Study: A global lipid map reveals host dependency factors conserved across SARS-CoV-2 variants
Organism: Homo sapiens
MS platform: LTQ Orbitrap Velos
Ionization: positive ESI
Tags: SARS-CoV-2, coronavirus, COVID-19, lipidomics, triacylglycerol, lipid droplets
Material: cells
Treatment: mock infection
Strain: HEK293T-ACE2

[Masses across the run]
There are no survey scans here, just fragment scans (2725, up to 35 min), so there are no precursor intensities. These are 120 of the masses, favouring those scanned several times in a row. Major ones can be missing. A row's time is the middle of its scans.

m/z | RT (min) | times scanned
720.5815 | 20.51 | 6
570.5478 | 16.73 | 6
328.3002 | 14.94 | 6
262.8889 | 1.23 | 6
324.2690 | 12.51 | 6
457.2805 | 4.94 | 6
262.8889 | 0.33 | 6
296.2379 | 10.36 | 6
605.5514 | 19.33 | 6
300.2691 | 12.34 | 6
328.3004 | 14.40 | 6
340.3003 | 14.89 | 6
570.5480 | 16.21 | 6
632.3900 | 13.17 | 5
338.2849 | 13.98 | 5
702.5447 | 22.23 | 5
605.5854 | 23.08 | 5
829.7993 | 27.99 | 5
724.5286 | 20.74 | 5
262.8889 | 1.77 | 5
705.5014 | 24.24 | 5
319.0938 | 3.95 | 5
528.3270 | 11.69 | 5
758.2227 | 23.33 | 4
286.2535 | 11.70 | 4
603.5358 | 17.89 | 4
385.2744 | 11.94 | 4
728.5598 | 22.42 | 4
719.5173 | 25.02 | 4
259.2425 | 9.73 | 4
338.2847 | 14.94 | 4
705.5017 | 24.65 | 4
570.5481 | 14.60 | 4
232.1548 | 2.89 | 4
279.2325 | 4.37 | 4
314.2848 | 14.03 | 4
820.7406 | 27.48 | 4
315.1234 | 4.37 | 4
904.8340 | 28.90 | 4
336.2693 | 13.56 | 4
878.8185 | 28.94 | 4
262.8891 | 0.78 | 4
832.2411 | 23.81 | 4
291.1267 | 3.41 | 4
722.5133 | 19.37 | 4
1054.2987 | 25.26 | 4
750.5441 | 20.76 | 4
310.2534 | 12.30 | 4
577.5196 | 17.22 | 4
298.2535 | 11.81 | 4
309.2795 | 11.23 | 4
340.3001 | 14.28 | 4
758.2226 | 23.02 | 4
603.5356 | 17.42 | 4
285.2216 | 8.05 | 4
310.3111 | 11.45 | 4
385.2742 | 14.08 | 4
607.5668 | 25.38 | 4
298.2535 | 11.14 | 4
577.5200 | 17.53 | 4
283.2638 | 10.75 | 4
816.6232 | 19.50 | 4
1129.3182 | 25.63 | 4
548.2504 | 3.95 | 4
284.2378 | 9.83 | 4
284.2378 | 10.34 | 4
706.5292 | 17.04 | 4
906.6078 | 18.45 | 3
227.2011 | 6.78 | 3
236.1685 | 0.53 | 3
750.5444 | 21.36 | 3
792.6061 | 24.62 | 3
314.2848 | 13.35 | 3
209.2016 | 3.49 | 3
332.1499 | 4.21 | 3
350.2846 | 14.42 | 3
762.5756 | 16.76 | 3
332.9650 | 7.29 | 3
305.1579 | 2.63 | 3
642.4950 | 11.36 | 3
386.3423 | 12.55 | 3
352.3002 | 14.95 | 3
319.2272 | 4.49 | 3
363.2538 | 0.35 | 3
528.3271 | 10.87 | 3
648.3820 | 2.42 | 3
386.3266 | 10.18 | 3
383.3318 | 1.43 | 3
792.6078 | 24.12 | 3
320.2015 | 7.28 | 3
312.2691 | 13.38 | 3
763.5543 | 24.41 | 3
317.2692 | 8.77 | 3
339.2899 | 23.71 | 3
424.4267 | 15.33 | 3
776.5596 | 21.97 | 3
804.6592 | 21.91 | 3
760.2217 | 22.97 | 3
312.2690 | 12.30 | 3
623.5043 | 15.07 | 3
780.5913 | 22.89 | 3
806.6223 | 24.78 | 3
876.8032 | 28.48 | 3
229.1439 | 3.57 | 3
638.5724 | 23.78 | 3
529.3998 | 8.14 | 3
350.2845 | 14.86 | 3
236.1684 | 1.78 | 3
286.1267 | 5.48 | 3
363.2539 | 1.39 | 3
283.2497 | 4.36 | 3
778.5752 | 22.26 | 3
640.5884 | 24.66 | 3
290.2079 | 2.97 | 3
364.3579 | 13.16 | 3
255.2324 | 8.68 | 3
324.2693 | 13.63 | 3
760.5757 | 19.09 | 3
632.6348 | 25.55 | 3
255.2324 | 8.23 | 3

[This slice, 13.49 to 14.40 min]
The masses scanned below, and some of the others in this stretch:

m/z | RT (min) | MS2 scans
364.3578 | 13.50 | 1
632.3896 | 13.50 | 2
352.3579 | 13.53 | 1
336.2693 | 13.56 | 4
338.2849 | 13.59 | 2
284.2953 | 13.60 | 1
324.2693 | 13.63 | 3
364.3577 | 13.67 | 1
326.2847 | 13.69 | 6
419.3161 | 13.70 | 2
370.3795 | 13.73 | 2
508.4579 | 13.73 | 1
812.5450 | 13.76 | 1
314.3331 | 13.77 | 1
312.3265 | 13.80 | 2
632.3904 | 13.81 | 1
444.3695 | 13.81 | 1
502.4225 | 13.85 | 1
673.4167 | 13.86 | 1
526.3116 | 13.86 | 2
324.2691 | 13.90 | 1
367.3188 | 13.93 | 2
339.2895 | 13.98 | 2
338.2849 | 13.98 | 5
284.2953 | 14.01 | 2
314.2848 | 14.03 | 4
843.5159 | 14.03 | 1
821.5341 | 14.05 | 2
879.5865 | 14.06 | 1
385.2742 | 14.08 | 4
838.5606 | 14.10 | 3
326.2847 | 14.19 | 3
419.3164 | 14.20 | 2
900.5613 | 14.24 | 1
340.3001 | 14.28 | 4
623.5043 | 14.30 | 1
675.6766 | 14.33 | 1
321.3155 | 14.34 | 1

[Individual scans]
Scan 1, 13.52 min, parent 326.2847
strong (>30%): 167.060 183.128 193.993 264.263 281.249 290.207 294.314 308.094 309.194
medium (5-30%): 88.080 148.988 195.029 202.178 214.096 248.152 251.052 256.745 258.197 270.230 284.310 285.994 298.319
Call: Best ion formula, uncertain: C23H36N+. A better scan would help confirm this. Some main peaks are unassigned, so the spectrum may be mixed.

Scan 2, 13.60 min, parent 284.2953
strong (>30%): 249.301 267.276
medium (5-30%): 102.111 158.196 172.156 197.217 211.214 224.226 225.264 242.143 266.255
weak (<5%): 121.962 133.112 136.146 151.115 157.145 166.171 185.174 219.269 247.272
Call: Best ion formula, uncertain: C18H38NO+. Some main peaks are unassigned, so the spectrum may be mixed.

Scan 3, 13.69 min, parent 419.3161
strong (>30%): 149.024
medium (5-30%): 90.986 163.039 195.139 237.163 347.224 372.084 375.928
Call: Best ion formula, uncertain: C26H43O4+. (p = 0.85). Class: Benzene and substituted derivatives.
Structure candidates for C26H42O4 [M+H]+, most likely first: Octyl decyl phthalate, CCCCCCCCCCOC(=O)c1ccccc1C(=O)OCCCCCCCC 9%; Diisononyl phthalate, CC(C)CCCCCCOC(=O)c1ccccc1C(=O)OCCCCCCC(C)C 4%; bis(2-ethylheptyl) benzene-1,2-dicarboxylate, CCCCCC(CC)COC(=O)c1ccccc1C(=O)OCC(CC)CCCCC 4%; 2-O-heptadecyl 1-O-methyl benzene-1,2-dicarboxylate, CCCCCCCCCCCCCCCCCOC(=O)c1ccccc1C(=O)OC 3%; not listed 80%
Assigned peaks: m/z 195.139 C12H19O2+; m/z 163.039 C9H7O3+; m/z 149.024 C8H5O3+

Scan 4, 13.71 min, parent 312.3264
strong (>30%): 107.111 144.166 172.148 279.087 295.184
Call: Best ion formula, uncertain: C20H42NO+. A better scan would help confirm this. Some main peaks are unassigned, so the spectrum may be mixed.

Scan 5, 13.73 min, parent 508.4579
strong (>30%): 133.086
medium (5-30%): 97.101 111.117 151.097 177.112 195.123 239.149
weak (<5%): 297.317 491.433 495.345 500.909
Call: Likely formula C28H58O6 ([M+NH4]+, ion C28H62NO6+). (p = 0.96). Class: Organooxygen compounds.
Structure candidates for C28H58O6 [M+NH4]+, most likely first: 2-[2-[2-[2-(2-octadecoxyethoxy)ethoxy]ethoxy]ethoxy]ethanol, CCCCCCCCCCCCCCCCCCOCCOCCOCCOCCOCCO 50%; CCCCCCCCCCCCCCCCCCC(O)COCCOCCOCCOCCO 3%; not listed 47%
Assigned peaks: m/z 491.433 C28H59O6+ (loss of NH3); m/z 239.149 C10H23O6+; m/z 195.123 C8H19O5+; m/z 151.097 C6H15O4+; m/z 111.117 C8H15+; m/z 97.101 C7H13+

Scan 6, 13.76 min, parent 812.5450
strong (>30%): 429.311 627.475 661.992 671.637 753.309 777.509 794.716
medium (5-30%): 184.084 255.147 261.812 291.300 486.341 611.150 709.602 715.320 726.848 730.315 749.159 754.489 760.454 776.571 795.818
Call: Neutral losses: H2O + NH3 to 777.509, HCl to 776.571. No confident formula. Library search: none.

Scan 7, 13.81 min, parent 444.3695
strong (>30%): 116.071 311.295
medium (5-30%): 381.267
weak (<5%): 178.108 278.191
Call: Likely formula C25H49NO5 ([M+H]+, ion C25H50NO5+). (p = 0.96).
Assigned peaks: m/z 311.295 C20H39O2+; m/z 116.071 C5H10NO2+

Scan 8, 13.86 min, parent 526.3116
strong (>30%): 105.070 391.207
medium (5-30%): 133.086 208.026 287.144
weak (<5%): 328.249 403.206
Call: By mass alone: 133.086 C6H13O3+, 105.070 C8H9+. No confident formula. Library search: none.

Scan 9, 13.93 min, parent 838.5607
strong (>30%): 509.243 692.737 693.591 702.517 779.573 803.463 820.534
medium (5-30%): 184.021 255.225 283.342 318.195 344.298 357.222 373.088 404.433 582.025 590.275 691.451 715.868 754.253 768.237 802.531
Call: Best ion formula, uncertain: C46H81NO10P+. A better scan would help confirm this.

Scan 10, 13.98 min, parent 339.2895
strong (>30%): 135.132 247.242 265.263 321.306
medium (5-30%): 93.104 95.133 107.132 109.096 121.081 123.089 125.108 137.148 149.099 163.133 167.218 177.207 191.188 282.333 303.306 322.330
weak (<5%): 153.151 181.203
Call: Best ion formula, uncertain: C21H39O3+. A better scan would help confirm this. Some main peaks are unassigned, so the spectrum may be mixed.

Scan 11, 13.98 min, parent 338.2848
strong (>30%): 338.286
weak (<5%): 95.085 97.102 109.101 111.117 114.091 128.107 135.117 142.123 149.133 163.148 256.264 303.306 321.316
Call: By mass alone: 163.148 C12H19+, 149.133 C11H17+, 135.117 C10H15+, 128.107 C7H14NO+, 114.091 C6H12NO+, 111.117 C8H15+, 109.101 C8H13+, 97.102 C7H13+, 95.085 C7H11+. No confident formula. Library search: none.

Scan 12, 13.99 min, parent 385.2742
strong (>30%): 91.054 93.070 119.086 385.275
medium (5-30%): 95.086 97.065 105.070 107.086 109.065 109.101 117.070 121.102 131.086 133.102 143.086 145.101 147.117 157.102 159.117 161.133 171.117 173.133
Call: The ion is C25H37O3+. (p = 1.00).
Assigned peaks: m/z 385.275 C25H37O3+ precursor; m/z 173.133 C13H17+; m/z 171.117 C13H15+; m/z 161.133 C12H17+; m/z 159.117 C12H15+; m/z 157.102 C12H13+; m/z 147.117 C11H15+; m/z 145.101 C11H13+; m/z 143.086 C11H11+; m/z 133.102 C10H13+; m/z 131.086 C10H11+; m/z 121.102 C9H13+; m/z 119.086 C9H11+; m/z 117.070 C9H9+; m/z 109.101 C8H13+; m/z 109.065 C7H9O+; m/z 107.086 C8H11+; m/z 105.070 C8H9+; m/z 97.065 C6H9O+; m/z 95.086 C7H11+; m/z 93.070 C7H9+; m/z 91.054 C7H7+

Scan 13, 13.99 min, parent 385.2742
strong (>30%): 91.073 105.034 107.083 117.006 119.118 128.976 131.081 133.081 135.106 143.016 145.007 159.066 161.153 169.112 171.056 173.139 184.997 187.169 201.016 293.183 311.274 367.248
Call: Best ion formula, uncertain: C25H37O3+. Some main peaks are unassigned, so the spectrum may be mixed.

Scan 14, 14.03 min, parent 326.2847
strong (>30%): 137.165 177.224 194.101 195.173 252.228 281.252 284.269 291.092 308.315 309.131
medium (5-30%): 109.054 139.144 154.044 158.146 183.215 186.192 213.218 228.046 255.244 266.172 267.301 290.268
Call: Best ion formula, uncertain: C23H36N+. A better scan would help confirm this. Some main peaks are unassigned, so the spectrum may be mixed.

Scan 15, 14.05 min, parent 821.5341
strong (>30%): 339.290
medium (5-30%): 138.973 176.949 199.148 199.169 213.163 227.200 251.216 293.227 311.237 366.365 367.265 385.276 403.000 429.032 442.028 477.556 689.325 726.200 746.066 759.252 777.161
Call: Likely formula C46H77O10P ([M+H]+, ion C46H78O10P+). (p = 0.89). Class: Glycerophospholipids.
Assigned peaks: m/z 385.276 C25H37O3+; m/z 367.265 C25H35O2+; m/z 339.290 C21H39O3+; m/z 311.237 C22H31O+; m/z 293.227 C22H29+; m/z 227.200 C14H27O2+; m/z 199.169 C12H23O2+

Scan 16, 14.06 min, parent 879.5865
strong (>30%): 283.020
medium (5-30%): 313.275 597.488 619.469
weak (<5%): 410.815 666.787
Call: Best ion formula, uncertain: C48H84N2O10P+. This ion alone may not settle the call.

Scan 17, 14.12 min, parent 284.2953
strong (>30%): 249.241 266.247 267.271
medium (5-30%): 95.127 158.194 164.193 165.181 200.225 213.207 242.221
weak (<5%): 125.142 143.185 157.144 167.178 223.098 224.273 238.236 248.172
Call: Best ion formula, uncertain: C18H38NO+.

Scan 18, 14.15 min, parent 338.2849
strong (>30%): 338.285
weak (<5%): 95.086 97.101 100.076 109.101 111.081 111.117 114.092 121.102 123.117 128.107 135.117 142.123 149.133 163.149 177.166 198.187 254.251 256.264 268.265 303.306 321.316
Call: By mass alone: 163.149 C12H19+, 149.133 C11H17+, 135.117 C10H15+, 128.107 C7H14NO+, 123.117 C9H15+, 121.102 C9H13+, 114.092 C6H12NO+, 111.117 C8H15+, 111.081 C7H11O+, 109.101 C8H13+, 100.076 C5H10NO+, 97.101 C7H13+, 95.086 C7H11+. No confident formula. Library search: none.

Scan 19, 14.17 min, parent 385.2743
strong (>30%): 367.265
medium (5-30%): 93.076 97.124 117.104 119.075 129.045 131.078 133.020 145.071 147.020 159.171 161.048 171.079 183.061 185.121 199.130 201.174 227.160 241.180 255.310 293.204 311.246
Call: Best ion formula, uncertain: C25H37O3+. Some main peaks are unassigned, so the spectrum may be mixed.

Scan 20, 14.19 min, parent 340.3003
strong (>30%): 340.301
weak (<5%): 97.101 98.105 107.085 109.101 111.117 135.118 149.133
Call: Best ion formula, uncertain: C24H38N+. (p = 0.85).
Assigned peaks: m/z 340.301 C24H38N+ precursor; m/z 149.133 C11H17+; m/z 135.118 C10H15+; m/z 111.117 C8H15+; m/z 109.101 C8H13+; m/z 107.085 C8H11+; m/z 97.101 C7H13+

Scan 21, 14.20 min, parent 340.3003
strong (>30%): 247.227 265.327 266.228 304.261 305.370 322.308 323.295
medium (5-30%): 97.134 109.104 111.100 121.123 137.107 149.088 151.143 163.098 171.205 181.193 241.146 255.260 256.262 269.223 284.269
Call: Best ion formula, uncertain: C24H38N+. A better scan would help confirm this. Some main peaks are unassigned, so the spectrum may be mixed.

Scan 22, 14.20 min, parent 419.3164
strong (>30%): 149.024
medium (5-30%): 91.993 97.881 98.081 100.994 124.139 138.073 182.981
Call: Best ion formula, uncertain: C26H43O4+.

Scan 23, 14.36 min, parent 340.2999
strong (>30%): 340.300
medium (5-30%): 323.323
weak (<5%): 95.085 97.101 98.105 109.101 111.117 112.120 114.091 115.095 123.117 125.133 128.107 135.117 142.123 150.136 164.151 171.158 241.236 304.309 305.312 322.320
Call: Best ion formula, uncertain: C24H38N+. A better scan would help confirm this.

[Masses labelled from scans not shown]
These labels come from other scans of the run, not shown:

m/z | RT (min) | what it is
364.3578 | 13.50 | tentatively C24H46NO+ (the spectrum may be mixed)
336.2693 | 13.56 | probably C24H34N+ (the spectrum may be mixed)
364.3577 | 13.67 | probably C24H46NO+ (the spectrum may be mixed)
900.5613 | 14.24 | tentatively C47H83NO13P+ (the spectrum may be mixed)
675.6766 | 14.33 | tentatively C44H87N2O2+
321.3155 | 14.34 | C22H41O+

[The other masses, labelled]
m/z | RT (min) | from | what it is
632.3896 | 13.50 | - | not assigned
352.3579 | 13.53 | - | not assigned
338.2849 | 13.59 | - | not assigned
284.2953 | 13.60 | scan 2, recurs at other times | tentatively C18H38NO+ (the spectrum may be mixed) (perhaps background, or a peak's tail)
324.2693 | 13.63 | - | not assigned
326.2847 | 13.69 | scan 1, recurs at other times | tentatively C23H36N+ (the spectrum may be mixed) (perhaps background, or a peak's tail)
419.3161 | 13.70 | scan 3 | tentatively C26H43O4+
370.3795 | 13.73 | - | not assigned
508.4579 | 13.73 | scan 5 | probably C28H58O6 [M+NH4]+
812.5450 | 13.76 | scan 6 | not assigned
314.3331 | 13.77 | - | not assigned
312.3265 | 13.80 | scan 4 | tentatively C20H42NO+ (the spectrum may be mixed)
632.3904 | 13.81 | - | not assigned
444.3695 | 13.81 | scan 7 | probably C25H49NO5 [M+H]+
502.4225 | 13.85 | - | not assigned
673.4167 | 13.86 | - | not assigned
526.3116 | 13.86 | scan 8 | not assigned
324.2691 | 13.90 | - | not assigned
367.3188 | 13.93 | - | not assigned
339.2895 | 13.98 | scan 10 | tentatively C21H39O3+ (the spectrum may be mixed)
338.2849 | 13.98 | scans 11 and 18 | not assigned
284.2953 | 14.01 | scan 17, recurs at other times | tentatively C18H38NO+ (perhaps background, or a peak's tail)
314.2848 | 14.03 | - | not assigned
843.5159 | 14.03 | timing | probably [M+Na]+ of the molecule that gives 821.5341 (C46H77O10P)
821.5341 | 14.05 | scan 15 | probably C46H77O10P [M+H]+
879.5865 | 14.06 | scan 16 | tentatively C48H84N2O10P+
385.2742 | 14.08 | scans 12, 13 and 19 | C25H37O3+
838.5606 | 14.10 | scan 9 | tentatively C46H81NO10P+
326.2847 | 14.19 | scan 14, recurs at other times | tentatively C23H36N+ (the spectrum may be mixed) (perhaps background, or a peak's tail)
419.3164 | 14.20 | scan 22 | tentatively C26H43O4+
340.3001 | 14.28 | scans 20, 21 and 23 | tentatively C24H38N+
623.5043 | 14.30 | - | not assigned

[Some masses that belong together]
- At 14.05 min, 2 masses probably come from one molecule, C46H77O10P: 821.5341 [M+H]+ and 843.5159 [M+Na]+.